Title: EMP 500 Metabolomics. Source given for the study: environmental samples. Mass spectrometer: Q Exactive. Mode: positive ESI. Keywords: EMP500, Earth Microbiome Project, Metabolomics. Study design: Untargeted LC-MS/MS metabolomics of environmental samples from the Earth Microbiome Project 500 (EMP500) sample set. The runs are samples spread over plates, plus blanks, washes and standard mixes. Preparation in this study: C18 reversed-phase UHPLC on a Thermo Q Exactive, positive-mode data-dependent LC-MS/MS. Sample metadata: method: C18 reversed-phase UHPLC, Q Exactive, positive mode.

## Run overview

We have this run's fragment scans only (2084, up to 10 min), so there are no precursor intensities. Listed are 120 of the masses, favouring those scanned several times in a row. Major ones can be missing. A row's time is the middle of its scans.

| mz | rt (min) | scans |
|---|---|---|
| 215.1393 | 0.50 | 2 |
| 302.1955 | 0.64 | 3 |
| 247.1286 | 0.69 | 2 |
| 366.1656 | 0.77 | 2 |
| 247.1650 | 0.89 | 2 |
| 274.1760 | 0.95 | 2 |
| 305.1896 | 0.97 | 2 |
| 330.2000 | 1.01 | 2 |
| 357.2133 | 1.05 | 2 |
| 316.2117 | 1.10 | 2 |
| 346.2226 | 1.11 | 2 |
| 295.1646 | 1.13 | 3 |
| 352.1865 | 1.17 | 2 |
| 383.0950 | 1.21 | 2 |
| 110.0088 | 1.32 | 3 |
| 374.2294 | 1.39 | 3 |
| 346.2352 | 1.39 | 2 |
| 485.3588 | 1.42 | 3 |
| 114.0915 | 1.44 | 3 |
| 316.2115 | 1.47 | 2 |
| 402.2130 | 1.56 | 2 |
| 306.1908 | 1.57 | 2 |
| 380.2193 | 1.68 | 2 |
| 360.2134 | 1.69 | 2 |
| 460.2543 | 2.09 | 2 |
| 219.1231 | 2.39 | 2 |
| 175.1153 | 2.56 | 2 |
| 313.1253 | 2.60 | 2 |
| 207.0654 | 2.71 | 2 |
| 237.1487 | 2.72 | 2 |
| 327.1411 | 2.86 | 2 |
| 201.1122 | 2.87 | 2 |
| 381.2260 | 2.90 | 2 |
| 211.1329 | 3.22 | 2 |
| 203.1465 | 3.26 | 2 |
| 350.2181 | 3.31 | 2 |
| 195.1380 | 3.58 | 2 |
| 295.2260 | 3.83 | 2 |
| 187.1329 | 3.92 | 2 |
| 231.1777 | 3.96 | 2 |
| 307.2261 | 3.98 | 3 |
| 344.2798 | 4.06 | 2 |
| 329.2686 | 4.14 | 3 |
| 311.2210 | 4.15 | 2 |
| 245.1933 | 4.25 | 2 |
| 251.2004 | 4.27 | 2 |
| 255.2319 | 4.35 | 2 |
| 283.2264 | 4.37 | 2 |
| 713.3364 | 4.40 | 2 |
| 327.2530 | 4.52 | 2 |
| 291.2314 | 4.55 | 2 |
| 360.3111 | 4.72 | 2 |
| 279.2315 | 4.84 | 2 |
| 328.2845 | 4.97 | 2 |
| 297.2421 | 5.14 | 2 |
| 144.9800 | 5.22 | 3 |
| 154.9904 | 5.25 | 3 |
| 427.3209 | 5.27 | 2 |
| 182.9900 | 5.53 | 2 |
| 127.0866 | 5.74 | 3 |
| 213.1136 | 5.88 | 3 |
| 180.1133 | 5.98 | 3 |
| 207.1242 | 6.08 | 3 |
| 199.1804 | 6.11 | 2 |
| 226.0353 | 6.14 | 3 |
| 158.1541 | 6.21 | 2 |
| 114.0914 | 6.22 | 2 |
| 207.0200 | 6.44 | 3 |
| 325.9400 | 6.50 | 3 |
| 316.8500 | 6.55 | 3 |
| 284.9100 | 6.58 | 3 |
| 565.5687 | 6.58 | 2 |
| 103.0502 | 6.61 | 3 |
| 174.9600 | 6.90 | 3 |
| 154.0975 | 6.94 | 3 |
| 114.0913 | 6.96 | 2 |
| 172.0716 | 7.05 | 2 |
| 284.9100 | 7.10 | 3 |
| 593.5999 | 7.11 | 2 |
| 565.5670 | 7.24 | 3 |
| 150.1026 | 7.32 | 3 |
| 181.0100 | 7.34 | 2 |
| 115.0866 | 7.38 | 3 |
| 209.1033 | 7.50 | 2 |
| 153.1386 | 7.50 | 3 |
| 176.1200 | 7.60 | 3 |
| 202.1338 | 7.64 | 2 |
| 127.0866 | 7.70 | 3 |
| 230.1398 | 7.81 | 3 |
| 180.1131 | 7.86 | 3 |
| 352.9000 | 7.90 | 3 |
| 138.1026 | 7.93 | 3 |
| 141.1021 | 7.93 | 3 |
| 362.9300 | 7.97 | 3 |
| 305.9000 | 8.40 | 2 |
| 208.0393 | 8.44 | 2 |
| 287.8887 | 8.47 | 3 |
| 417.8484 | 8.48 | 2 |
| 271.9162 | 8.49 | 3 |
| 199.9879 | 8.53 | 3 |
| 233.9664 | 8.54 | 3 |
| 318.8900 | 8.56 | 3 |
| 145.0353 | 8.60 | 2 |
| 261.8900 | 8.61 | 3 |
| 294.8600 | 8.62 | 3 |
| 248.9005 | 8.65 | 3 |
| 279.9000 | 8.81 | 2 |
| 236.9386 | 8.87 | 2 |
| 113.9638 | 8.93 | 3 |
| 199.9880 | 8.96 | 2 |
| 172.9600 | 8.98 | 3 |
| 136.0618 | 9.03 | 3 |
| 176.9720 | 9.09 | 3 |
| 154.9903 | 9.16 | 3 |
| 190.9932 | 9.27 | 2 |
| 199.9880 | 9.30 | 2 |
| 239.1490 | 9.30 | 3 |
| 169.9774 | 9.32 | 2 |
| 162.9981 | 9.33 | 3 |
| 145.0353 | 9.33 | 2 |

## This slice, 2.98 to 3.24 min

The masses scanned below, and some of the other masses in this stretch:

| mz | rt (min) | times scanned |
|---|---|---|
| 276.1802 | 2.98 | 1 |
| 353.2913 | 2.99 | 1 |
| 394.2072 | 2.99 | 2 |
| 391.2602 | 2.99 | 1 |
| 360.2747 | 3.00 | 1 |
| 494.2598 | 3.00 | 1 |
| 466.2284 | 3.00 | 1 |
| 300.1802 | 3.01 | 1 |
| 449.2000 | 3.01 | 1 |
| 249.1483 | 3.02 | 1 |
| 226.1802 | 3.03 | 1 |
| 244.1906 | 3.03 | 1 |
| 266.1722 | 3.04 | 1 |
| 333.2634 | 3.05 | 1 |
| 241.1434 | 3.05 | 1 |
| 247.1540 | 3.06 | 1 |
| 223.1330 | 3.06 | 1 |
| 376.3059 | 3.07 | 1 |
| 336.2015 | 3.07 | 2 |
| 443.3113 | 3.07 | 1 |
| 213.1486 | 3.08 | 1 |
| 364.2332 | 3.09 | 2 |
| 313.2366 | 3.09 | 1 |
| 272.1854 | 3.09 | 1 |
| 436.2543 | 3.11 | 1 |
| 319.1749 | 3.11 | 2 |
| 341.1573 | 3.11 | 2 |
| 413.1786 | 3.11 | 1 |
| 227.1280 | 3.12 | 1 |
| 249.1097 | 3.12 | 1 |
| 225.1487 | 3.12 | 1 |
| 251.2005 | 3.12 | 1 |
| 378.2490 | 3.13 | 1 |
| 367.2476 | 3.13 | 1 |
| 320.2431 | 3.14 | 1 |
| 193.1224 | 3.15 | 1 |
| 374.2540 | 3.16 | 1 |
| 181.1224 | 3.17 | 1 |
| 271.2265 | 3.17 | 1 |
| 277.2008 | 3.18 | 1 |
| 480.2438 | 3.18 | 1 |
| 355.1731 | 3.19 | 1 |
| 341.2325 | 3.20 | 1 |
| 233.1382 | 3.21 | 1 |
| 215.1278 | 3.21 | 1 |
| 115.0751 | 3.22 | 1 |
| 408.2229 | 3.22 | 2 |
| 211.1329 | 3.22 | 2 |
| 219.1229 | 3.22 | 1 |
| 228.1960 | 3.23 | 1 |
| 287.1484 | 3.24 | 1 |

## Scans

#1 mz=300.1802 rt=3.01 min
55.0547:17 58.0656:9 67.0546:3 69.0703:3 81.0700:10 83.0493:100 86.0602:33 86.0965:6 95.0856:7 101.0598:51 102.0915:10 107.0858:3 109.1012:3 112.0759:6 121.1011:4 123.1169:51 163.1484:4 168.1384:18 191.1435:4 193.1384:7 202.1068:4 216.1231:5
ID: Ion formula C15H26NO5+; adduct and structure open. Confidence 0.99.
Fragment ions: 55.0547 C4H7+; 58.0656 C3H8N+; 81.0700 C6H9+; 83.0493 C5H7O+; 86.0602 C4H8NO+; 86.0965 C5H12N+; 95.0856 C7H11+; 101.0598 C5H9O2+; 102.0915 C5H12NO+; 112.0759 C6H10NO+; 123.1169 C9H15+; 168.1384 C10H18NO+; 202.1068 C9H16NO4+ (C6H10O lost); 216.1231 C10H18NO4+ (C5H8O lost)

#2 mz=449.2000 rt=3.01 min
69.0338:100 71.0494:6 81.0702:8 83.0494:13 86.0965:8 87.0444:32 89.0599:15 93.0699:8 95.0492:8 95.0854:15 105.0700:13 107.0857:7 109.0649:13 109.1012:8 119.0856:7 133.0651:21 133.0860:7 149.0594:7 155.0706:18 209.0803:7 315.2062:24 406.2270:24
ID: Tentatively CC(O)CC(=O)OC(C)CC(=O)OC(C)CC(=O)OC(C)CC(=O)OC(C)CC(=O)O (C20H32O11, [M+H]+). A better scan would help confirm this. Confidence 0.61.
Candidates for C20H32O11 [M+H]+, with the chance of each: CC(O)CC(=O)OC(C)CC(=O)OC(C)CC(=O)OC(C)CC(=O)OC(C)CC(=O)O 61%; other 39%
Fragment ions: 69.0338 C4H5O+; 71.0494 C4H7O+; 81.0702 C6H9+; 83.0494 C5H7O+; 87.0444 C4H7O2+; 89.0599 C4H9O2+; 93.0699 C7H9+; 95.0492 C6H7O+; 95.0854 C7H11+; 105.0700 C8H9+; 107.0857 C8H11+; 109.0649 C7H9O+; 109.1012 C8H13+; 119.0856 C9H11+; 133.0651 C9H9O+; 133.0860 C6H13O3+; 149.0594 C9H9O2+; 155.0706 C8H11O3+; 209.0803 C11H13O4+

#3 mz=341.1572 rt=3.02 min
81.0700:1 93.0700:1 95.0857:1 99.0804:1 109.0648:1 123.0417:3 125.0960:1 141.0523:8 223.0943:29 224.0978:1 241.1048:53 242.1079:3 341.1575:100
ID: Ion C15H26NaO7+, likely [M+Na]+ of C15H26O7; structure open. Confidence 0.97.
Fragment ions: 123.0417 C5H8NaO2+; 141.0523 C5H10NaO3+; 223.0943 C10H16NaO4+; 241.1048 C10H18NaO5+; 341.1575 C15H26NaO7+ precursor

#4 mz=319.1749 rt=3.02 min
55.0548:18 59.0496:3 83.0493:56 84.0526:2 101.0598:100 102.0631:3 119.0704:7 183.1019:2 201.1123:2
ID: Appears at about the same time as scan 3, and together they fit one molecule, C15H26O7, as [M+Na]+ there and [M+H]+ here. That would make the ion C15H27O7+.
Fragment ions: 55.0548 C4H7+; 83.0493 C5H7O+; 101.0598 C5H9O2+; 119.0704 C5H11O3+

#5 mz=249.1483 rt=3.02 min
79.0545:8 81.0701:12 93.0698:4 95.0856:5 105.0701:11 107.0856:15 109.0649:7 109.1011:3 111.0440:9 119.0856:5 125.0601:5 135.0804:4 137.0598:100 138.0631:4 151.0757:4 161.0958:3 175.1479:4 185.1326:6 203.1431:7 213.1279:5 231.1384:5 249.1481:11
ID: Ion formula C15H21O3+; adduct and structure open. Confidence 1.00.
Fragment ions: 79.0545 C6H7+; 81.0701 C6H9+; 93.0698 C7H9+; 95.0856 C7H11+; 105.0701 C8H9+; 107.0856 C8H11+; 109.0649 C7H9O+; 111.0440 C6H7O2+; 119.0856 C9H11+; 125.0601 C7H9O2+; 135.0804 C9H11O+; 137.0598 C8H9O2+; 175.1479 C13H19+ (C2H2O3 lost); 185.1326 C14H17+ (CH2O2 + H2O lost); 203.1431 C14H19O+ (CH2O2 lost); 213.1279 C15H17O+ (2 H2O lost); 231.1384 C15H19O2+ (H2O lost); 249.1481 C15H21O3+ precursor

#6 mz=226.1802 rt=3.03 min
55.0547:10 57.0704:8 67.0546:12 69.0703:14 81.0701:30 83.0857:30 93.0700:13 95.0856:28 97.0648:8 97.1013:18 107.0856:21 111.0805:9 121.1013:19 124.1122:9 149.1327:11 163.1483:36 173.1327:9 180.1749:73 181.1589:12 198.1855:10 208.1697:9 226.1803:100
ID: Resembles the [M+H-H2O]+ spectrum of FA 13:1;O2 (m/z 227.1642); the precursor differs by +HN -O. That gives C13H24NO2+. Reads as O replaced by NH (such as acid to amide). The link is tentative.
Fragment ions: 55.0547 C4H7+; 57.0704 C4H9+; 67.0546 C5H7+; 69.0703 C5H9+; 81.0701 C6H9+; 83.0857 C6H11+; 93.0700 C7H9+; 95.0856 C7H11+; 97.0648 C6H9O+; 97.1013 C7H13+; 107.0856 C8H11+; 111.0805 C7H11O+; 121.1013 C9H13+; 124.1122 C8H14N+; 163.1483 C12H19+ (CH5NO2 lost); 180.1749 C12H22N+ (CH2O2 lost); 181.1589 C12H21O+ (CH3NO lost); 226.1803 C13H24NO2+ precursor

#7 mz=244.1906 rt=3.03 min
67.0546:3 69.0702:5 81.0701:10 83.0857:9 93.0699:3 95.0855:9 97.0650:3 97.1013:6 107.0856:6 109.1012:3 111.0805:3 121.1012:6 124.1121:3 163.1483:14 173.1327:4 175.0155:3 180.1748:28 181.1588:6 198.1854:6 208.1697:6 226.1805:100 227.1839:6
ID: Ion C13H26NO3+, likely [M+H]+ of C13H25NO3; structure open. Confidence 0.99.
Candidates for C13H25NO3 [M+H]+, with the chance of each: 13-amino-13-oxotridecanoic acid, NC(=O)CCCCCCCCCCCC(=O)O (in silico) 21%; other 79%
Fragment ions: 69.0702 C5H9+; 81.0701 C6H9+; 83.0857 C6H11+; 95.0855 C7H11+; 97.1013 C7H13+; 107.0856 C8H11+; 121.1012 C9H13+; 163.1483 C12H19+; 173.1327 C13H17+; 180.1748 C12H22N+ (CH2O2 + H2O lost); 181.1588 C12H21O+ (CH5NO2 lost); 198.1854 C12H24NO+ (CH2O2 lost); 208.1697 C13H22NO+ (2 H2O lost); 226.1805 C13H24NO2+ (H2O lost)

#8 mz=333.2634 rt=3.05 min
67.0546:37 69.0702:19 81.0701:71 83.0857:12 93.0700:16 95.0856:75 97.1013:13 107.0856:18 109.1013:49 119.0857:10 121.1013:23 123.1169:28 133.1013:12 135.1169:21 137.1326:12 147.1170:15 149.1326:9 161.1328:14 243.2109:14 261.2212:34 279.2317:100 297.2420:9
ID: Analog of 13,14-dihydro Prostaglandin F1-alpha (CCCCCC(O)CCC1C(O)CC(O)C1CCCCCCC(=O)O); mass difference -26.0157, -C2H2. Ion C18H37O5+, neutral C18H36O5. Suggests C2H2 fewer. The scaffold is a hypothesis.
Fragment ions: 67.0546 C5H7+; 69.0702 C5H9+; 81.0701 C6H9+; 83.0857 C6H11+; 93.0700 C7H9+; 95.0856 C7H11+; 97.1013 C7H13+; 107.0856 C8H11+; 109.1013 C8H13+; 119.0857 C9H11+; 121.1013 C9H13+; 123.1169 C9H15+; 133.1013 C10H13+; 135.1169 C10H15+; 137.1326 C10H17+; 147.1170 C11H15+; 149.1326 C11H17+; 161.1328 C12H17+; 243.2109 C18H27+; 261.2212 C18H29O+; 279.2317 C18H31O2+ (3 H2O lost); 297.2420 C18H33O3+ (2 H2O lost)

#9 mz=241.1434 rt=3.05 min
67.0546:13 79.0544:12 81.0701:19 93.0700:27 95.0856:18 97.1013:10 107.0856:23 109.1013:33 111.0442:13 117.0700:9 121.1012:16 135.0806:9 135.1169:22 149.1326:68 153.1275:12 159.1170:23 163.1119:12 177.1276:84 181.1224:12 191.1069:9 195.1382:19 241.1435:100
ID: Ion C13H21O4+, likely [M+H]+ of C13H20O4; structure open. Confidence 0.81.
Candidates for C13H20O4 [M+H]+, with the chance of each: 4-heptyl-3,3a,4,6a-tetrahydrofuro[2,3-c]furan-2,6-dione, CCCCCCCC1OC(=O)C2OC(=O)CC12 11%; other 89%
Fragment ions: 67.0546 C5H7+; 79.0544 C6H7+; 81.0701 C6H9+; 93.0700 C7H9+; 95.0856 C7H11+; 97.1013 C7H13+; 107.0856 C8H11+; 109.1013 C8H13+; 111.0442 C6H7O2+; 117.0700 C9H9+; 121.1012 C9H13+; 135.0806 C9H11O+; 135.1169 C10H15+; 149.1326 C11H17+ (C2H4O4 lost); 153.1275 C10H17O+ (C3H4O3 lost); 159.1170 C12H15+; 163.1119 C11H15O+ (C2H6O3 lost); 177.1276 C12H17O+ (CH2O2 + H2O lost); 181.1224 C11H17O2+ (C2H4O2 lost); 191.1069 C12H15O2+; 195.1382 C12H19O2+ (CH2O2 lost); 241.1435 C13H21O4+ precursor

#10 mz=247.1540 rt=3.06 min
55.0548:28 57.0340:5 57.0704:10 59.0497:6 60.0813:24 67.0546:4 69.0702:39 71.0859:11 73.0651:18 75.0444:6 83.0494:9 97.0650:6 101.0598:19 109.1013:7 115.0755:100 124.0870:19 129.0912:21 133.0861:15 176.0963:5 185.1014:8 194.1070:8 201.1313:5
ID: Ion C12H23O5+, likely [M+H]+ of C12H22O5; structure open. Confidence 0.95.
Fragment ions: 55.0548 C4H7+; 57.0340 C3H5O+; 57.0704 C4H9+; 59.0497 C3H7O+; 67.0546 C5H7+; 69.0702 C5H9+; 71.0859 C5H11+; 73.0651 C4H9O+; 75.0444 C3H7O2+; 83.0494 C5H7O+; 97.0650 C6H9O+; 101.0598 C5H9O2+; 109.1013 C8H13+; 115.0755 C6H11O2+; 129.0912 C7H13O2+; 133.0861 C6H13O3+

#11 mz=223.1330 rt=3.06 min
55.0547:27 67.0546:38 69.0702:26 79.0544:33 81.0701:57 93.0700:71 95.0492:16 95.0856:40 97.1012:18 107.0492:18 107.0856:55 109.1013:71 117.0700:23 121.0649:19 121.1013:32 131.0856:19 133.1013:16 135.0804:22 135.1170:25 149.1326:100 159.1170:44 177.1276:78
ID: Elutes with scan 9, and the two masses fit one molecule, C13H20O4, as [M+H]+ there and [M+H-H2O]+ here. So this ion is probably C13H19O3+.
Fragment ions: 55.0547 C4H7+; 67.0546 C5H7+; 69.0702 C5H9+; 79.0544 C6H7+; 81.0701 C6H9+; 93.0700 C7H9+; 95.0492 C6H7O+; 95.0856 C7H11+; 97.1012 C7H13+; 107.0492 C7H7O+; 107.0856 C8H11+; 109.1013 C8H13+; 117.0700 C9H9+; 121.0649 C8H9O+; 121.1013 C9H13+; 131.0856 C10H11+ (C3H8O3 lost); 133.1013 C10H13+ (C3H6O3 lost); 135.0804 C9H11O+ (C4H8O2 lost); 135.1170 C10H15+ (C3H4O3 lost); 149.1326 C11H17+ (C2H2O3 lost); 159.1170 C12H15+ (CH2O2 + H2O lost); 177.1276 C12H17O+ (CH2O2 lost)

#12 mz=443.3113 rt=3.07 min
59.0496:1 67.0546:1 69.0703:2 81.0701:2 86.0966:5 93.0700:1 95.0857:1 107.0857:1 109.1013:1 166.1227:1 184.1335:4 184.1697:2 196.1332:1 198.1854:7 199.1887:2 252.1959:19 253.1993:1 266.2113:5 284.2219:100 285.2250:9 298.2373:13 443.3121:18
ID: Ion C23H43N2O6+, likely [M+H]+ of C23H42N2O6; structure open. Confidence 0.79.
Fragment ions: 86.0966 C5H12N+; 184.1335 C10H18NO2+; 198.1854 C12H24NO+; 252.1959 C15H26NO2+; 266.2113 C16H28NO2+; 284.2219 C16H30NO3+; 298.2373 C17H32NO3+; 443.3121 C23H43N2O6+ precursor

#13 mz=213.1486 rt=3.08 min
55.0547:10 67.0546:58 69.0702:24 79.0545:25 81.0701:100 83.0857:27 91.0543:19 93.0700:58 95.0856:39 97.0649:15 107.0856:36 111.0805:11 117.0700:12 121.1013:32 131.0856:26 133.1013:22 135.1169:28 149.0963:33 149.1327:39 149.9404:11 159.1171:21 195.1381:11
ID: Ion formula C12H21O3+; adduct and structure open. Confidence 1.00.
Fragment ions: 55.0547 C4H7+; 67.0546 C5H7+; 69.0702 C5H9+; 79.0545 C6H7+; 81.0701 C6H9+; 83.0857 C6H11+; 91.0543 C7H7+; 93.0700 C7H9+; 95.0856 C7H11+; 97.0649 C6H9O+; 107.0856 C8H11+; 111.0805 C7H11O+; 117.0700 C9H9+; 121.1013 C9H13+ (C3H8O3 lost); 131.0856 C10H11+; 133.1013 C10H13+; 135.1169 C10H15+ (C2H6O3 lost); 149.0963 C10H13O+; 149.1327 C11H17+ (CH2O2 + H2O lost); 159.1171 C12H15+ (3 H2O lost); 195.1381 C12H19O2+ (H2O lost)

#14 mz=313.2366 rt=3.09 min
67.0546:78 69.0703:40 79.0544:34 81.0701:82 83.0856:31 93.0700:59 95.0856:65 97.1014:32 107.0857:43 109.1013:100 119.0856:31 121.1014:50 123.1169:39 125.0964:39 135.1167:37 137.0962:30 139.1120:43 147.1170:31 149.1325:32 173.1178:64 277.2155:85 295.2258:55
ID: Ion formula C18H33O4+; adduct and structure open. Confidence 1.00.
Fragment ions: 67.0546 C5H7+; 69.0703 C5H9+; 79.0544 C6H7+; 81.0701 C6H9+; 83.0856 C6H11+; 93.0700 C7H9+; 95.0856 C7H11+; 97.1014 C7H13+; 107.0857 C8H11+; 109.1013 C8H13+; 119.0856 C9H11+; 121.1014 C9H13+; 123.1169 C9H15+; 125.0964 C8H13O+; 135.1167 C10H15+; 137.0962 C9H13O+; 139.1120 C9H15O+; 147.1170 C11H15+; 149.1325 C11H17+; 173.1178 C9H17O3+; 277.2155 C18H29O2+ (2 H2O lost); 295.2258 C18H31O3+ (H2O lost)

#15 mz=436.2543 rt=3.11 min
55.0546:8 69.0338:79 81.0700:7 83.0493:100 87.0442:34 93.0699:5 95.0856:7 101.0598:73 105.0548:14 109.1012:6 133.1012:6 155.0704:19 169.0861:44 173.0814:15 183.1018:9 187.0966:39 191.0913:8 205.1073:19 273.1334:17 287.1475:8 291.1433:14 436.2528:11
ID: Ion C20H38NO9+, likely [M+NH4]+ of C20H34O9; structure open. Confidence 0.92.
Fragment ions: 55.0546 C4H7+; 69.0338 C4H5O+; 81.0700 C6H9+; 83.0493 C5H7O+; 87.0442 C4H7O2+; 93.0699 C7H9+; 95.0856 C7H11+; 101.0598 C5H9O2+; 105.0548 C4H9O3+; 109.1012 C8H13+; 133.1012 C10H13+; 155.0704 C8H11O3+; 169.0861 C9H13O3+; 173.0814 C8H13O4+; 183.1018 C10H15O3+; 187.0966 C9H15O4+; 191.0913 C8H15O5+; 205.1073 C9H17O5+; 273.1334 C13H21O6+; 287.1475 C14H23O6+; 291.1433 C13H23O7+; 436.2528 C20H38NO9+ precursor

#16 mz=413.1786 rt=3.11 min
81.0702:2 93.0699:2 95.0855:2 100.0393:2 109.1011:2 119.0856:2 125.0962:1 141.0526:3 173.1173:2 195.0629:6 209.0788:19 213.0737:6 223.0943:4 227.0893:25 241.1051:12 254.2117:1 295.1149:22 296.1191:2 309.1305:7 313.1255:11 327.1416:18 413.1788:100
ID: Ion C18H30NaO9+, likely [M+Na]+ of C18H30O9; structure open. Confidence 0.94.
Fragment ions: 81.0702 C6H9+; 93.0699 C7H9+; 95.0855 C7H11+; 109.1011 C8H13+; 119.0856 C9H11+; 125.0962 C8H13O+; 141.0526 C5H10NaO3+; 173.1173 C9H17O3+; 195.0629 C8H12NaO4+; 209.0788 C9H14NaO4+; 213.0737 C8H14NaO5+; 223.0943 C10H16NaO4+; 227.0893 C9H16NaO5+; 241.1051 C10H18NaO5+; 295.1149 C13H20NaO6+; 309.1305 C14H22NaO6+; 313.1255 C13H22NaO7+; 327.1416 C14H24NaO7+ (C4H6O2 lost); 413.1788 C18H30NaO9+ precursor

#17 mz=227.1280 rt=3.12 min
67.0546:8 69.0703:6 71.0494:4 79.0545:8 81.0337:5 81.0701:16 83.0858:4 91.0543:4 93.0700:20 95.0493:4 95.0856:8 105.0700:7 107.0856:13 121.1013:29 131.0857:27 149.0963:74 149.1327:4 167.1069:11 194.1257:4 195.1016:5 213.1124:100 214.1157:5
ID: Ion C12H19O4+, likely [M+H]+ of C12H18O4; structure open. Confidence 0.97.
Fragment ions: 67.0546 C5H7+; 69.0703 C5H9+; 79.0545 C6H7+; 81.0337 C5H5O+; 81.0701 C6H9+; 91.0543 C7H7+; 93.0700 C7H9+; 95.0856 C7H11+; 105.0700 C8H9+; 107.0856 C8H11+; 121.1013 C9H13+; 131.0857 C10H11+; 149.0963 C10H13O+ (C2H6O3 lost); 149.1327 C11H17+ (CH2O4 lost); 167.1069 C10H15O2+ (C2H4O2 lost); 195.1016 C11H15O3+ (CH4O lost); 213.1124 C11H17O4+ (CH2 lost)

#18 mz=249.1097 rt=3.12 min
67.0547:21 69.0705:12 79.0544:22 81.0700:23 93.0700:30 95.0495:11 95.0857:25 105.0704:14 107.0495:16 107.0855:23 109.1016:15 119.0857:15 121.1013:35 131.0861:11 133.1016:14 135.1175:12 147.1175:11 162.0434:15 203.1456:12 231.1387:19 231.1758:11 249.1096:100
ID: Elutes with scan 17, and the two masses fit one molecule, C12H18O4, as [M+H]+ there and [M+Na]+ here. The ion is then C12H18NaO4+.
Fragment ions: 67.0547 C5H7+; 69.0705 C5H9+; 79.0544 C6H7+; 81.0700 C6H9+; 93.0700 C7H9+; 95.0495 C6H7O+; 95.0857 C7H11+; 105.0704 C8H9+; 107.0495 C7H7O+; 107.0855 C8H11+; 109.1016 C8H13+; 119.0857 C9H11+; 121.1013 C9H13+; 131.0861 C10H11+; 133.1016 C10H13+; 135.1175 C10H15+; 147.1175 C11H15+; 249.1096 C12H18NaO4+ precursor

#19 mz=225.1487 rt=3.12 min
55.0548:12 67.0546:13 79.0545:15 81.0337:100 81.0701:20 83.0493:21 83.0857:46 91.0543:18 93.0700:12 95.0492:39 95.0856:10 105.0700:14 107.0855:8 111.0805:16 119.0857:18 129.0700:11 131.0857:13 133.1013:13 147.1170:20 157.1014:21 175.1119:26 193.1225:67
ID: Ion formula C13H21O3+; adduct and structure open. Confidence 1.00.
Fragment ions: 55.0548 C4H7+; 67.0546 C5H7+; 79.0545 C6H7+; 81.0337 C5H5O+; 81.0701 C6H9+; 83.0493 C5H7O+; 83.0857 C6H11+; 91.0543 C7H7+; 93.0700 C7H9+; 95.0492 C6H7O+; 95.0856 C7H11+; 105.0700 C8H9+; 107.0855 C8H11+; 111.0805 C7H11O+; 119.0857 C9H11+; 129.0700 C10H9+; 131.0857 C10H11+; 133.1013 C10H13+ (C3H8O3 lost); 147.1170 C11H15+ (C2H6O3 lost); 157.1014 C12H13+; 175.1119 C12H15O+; 193.1225 C12H17O2+ (CH4O lost)

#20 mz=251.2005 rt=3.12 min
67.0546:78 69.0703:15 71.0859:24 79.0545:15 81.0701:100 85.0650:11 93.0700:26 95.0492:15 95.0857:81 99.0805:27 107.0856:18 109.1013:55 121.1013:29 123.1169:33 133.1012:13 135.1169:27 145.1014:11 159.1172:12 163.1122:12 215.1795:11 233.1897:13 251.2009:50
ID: Ion formula C16H27O2+; adduct and structure open. Confidence 1.00.
Fragment ions: 67.0546 C5H7+; 69.0703 C5H9+; 71.0859 C5H11+; 79.0545 C6H7+; 81.0701 C6H9+; 85.0650 C5H9O+; 93.0700 C7H9+; 95.0492 C6H7O+; 95.0857 C7H11+; 99.0805 C6H11O+; 107.0856 C8H11+; 109.1013 C8H13+; 121.1013 C9H13+; 123.1169 C9H15+; 133.1012 C10H13+; 135.1169 C10H15+; 163.1122 C11H15O+ (C5H12O lost); 215.1795 C16H23+ (2 H2O lost); 233.1897 C16H25O+ (H2O lost); 251.2009 C16H27O2+ precursor

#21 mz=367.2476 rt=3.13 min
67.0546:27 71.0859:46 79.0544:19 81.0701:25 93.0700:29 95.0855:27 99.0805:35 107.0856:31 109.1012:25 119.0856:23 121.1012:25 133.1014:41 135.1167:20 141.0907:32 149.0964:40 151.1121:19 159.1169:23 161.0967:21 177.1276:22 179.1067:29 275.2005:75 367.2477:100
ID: Ion formula C21H35O5+; adduct and structure open. Confidence 1.00.
Fragment ions: 67.0546 C5H7+; 71.0859 C5H11+; 79.0544 C6H7+; 81.0701 C6H9+; 93.0700 C7H9+; 95.0855 C7H11+; 99.0805 C6H11O+; 107.0856 C8H11+; 109.1012 C8H13+; 119.0856 C9H11+; 121.1012 C9H13+; 133.1014 C10H13+; 135.1167 C10H15+; 141.0907 C8H13O2+; 149.0964 C10H13O+; 151.1121 C10H15O+; 159.1169 C12H15+; 161.0967 C11H13O+; 177.1276 C12H17O+; 179.1067 C11H15O2+; 275.2005 C18H27O2+ (C3H8O3 lost); 367.2477 C21H35O5+ precursor

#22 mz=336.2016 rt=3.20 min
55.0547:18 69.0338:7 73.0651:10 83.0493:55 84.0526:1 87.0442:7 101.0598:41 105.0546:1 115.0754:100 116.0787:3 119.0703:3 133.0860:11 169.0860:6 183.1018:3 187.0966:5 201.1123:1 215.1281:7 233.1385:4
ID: Elutes with scan 3, and together they fit one molecule, C15H26O7, as [M+Na]+ there and [M+NH4]+ here. The ion is then C15H30NO7+.
Fragment ions: 55.0547 C4H7+; 69.0338 C4H5O+; 73.0651 C4H9O+; 83.0493 C5H7O+; 87.0442 C4H7O2+; 101.0598 C5H9O2+; 115.0754 C6H11O2+; 133.0860 C6H13O3+; 169.0860 C9H13O3+; 187.0966 C9H15O4+; 215.1281 C11H19O4+

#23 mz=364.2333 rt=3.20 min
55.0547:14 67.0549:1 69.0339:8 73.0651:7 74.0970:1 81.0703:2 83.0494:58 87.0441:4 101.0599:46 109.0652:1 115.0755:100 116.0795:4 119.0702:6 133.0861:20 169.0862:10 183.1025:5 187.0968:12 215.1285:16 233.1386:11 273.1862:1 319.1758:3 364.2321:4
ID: Ion C17H34NO7+, likely [M+NH4]+ of C17H30O7; structure open. Confidence 0.99.
Fragment ions: 55.0547 C4H7+; 69.0339 C4H5O+; 73.0651 C4H9O+; 83.0494 C5H7O+; 87.0441 C4H7O2+; 101.0599 C5H9O2+; 115.0755 C6H11O2+; 119.0702 C5H11O3+; 133.0861 C6H13O3+; 169.0862 C9H13O3+; 183.1025 C10H15O3+; 187.0968 C9H15O4+; 215.1285 C11H19O4+; 233.1386 C11H21O5+; 364.2321 C17H34NO7+ precursor

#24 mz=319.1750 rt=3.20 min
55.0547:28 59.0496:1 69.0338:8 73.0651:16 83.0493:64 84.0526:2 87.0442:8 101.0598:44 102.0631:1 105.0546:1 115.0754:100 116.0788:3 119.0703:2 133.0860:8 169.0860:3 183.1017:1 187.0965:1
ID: Comes out with scan 3, and the two masses fit one molecule, C15H26O7, as [M+Na]+ there and [M+H]+ here. The ion is then C15H27O7+.
Fragment ions: 55.0547 C4H7+; 69.0338 C4H5O+; 73.0651 C4H9O+; 83.0493 C5H7O+; 87.0442 C4H7O2+; 101.0598 C5H9O2+; 115.0754 C6H11O2+; 133.0860 C6H13O3+

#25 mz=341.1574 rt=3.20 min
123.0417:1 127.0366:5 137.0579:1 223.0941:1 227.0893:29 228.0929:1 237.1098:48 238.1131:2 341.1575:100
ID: Ion formula C15H26NaO7+; adduct and structure open. Confidence 0.95.
Fragment ions: 127.0366 C4H8NaO3+; 227.0893 C9H16NaO5+; 237.1098 C11H18NaO4+; 341.1575 C15H26NaO7+ precursor

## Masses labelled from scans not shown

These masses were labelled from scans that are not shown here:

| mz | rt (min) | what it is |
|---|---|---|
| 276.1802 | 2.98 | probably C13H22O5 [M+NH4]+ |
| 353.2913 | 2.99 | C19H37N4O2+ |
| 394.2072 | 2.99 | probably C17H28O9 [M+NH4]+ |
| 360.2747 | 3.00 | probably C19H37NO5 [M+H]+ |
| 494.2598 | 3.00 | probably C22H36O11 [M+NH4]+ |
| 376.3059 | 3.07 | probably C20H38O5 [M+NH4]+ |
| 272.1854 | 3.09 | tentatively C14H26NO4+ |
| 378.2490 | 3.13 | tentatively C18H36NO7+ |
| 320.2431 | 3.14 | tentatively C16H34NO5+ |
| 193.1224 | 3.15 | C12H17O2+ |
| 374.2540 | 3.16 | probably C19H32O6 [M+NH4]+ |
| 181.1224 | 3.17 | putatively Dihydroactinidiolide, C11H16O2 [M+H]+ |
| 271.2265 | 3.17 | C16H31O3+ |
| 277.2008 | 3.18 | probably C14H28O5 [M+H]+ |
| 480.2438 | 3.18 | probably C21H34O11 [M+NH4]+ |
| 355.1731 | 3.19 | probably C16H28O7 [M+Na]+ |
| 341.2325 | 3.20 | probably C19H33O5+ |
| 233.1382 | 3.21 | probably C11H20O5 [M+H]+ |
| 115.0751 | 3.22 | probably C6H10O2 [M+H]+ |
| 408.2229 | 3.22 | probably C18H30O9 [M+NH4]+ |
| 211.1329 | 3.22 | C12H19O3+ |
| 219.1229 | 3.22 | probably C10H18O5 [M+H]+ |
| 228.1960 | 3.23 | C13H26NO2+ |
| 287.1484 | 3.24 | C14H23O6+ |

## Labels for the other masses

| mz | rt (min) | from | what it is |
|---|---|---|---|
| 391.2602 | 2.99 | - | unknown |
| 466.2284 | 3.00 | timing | probably [M+NH4]+ of the molecule that gives 449.2000 (C20H32O11) |
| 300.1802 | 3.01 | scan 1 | C15H26NO5+ |
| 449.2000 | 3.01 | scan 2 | tentatively CC(O)CC(=O)OC(C)CC(=O)OC(C)CC(=O)OC(C)CC(=O)OC(C)CC(=O)O, C20H32O11 [M+H]+ |
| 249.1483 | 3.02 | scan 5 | C15H21O3+ |
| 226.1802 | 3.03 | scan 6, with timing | probably [M+H-H2O]+ of the molecule that gives 244.1906 (C13H25NO3) |
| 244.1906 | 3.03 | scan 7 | probably C13H25NO3 [M+H]+ |
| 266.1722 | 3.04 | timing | probably [M+Na]+ of the molecule that gives 244.1906 (C13H25NO3) |
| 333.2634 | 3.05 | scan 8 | C18H37O5+ |
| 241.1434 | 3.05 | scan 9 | probably C13H20O4 [M+H]+ |
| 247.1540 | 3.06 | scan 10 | probably C12H22O5 [M+H]+ |
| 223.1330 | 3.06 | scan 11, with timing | probably [M+H-H2O]+ of the molecule that gives 241.1434 (C13H20O4) |
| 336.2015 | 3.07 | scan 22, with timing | probably [M+NH4]+ of the molecule that gives 319.1749 (C15H26O7) |
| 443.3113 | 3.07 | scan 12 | probably C23H42N2O6 [M+H]+ |
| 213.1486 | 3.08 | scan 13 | C12H21O3+ |
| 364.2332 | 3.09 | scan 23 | probably C17H30O7 [M+NH4]+ |
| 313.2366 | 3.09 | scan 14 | C18H33O4+ |
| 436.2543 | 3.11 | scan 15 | probably C20H34O9 [M+NH4]+ |
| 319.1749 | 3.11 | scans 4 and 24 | probably C15H26O7 [M+H]+ |
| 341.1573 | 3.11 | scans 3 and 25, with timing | probably [M+Na]+ of the molecule that gives 319.1749 (C15H26O7) |
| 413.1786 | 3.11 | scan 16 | probably C18H30O9 [M+Na]+ |
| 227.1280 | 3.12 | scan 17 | probably C12H18O4 [M+H]+ |
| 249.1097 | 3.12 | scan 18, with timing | probably [M+Na]+ of the molecule that gives 227.1280 (C12H18O4) |
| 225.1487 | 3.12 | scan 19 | C13H21O3+ |
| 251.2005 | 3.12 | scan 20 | C16H27O2+ |
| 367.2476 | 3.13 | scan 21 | C21H35O5+ |
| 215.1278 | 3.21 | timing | probably [M+H-H2O]+ of the molecule that gives 233.1382 (C11H20O5) |

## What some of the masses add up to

- At 3.01 min, 2 masses probably come from one molecule, tentatively CC(O)CC(=O)OC(C)CC(=O)OC(C)CC(=O)OC(C)CC(=O)OC(C)CC(=O)O (C20H32O11): 449.2000 [M+H]+ and 466.2284 [M+NH4]+.
- At 3.03 min, 3 masses probably come from one molecule, C13H25NO3: 244.1906 [M+H]+, 266.1722 [M+Na]+ and 226.1802 [M+H-H2O]+.
- At 3.05 min, 2 masses probably come from one molecule, C13H20O4: 241.1434 [M+H]+ and 223.1330 [M+H-H2O]+.
- At 3.11 min, 3 masses probably come from one molecule, C15H26O7: 319.1749 [M+H]+, 341.1573 [M+Na]+ and 336.2015 [M+NH4]+.
- At 3.12 min, 2 masses probably come from one molecule, C12H18O4: 227.1280 [M+H]+ and 249.1097 [M+Na]+.
- At 3.21 min, 2 masses probably come from one molecule, C11H20O5: 233.1382 [M+H]+ and 215.1278 [M+H-H2O]+.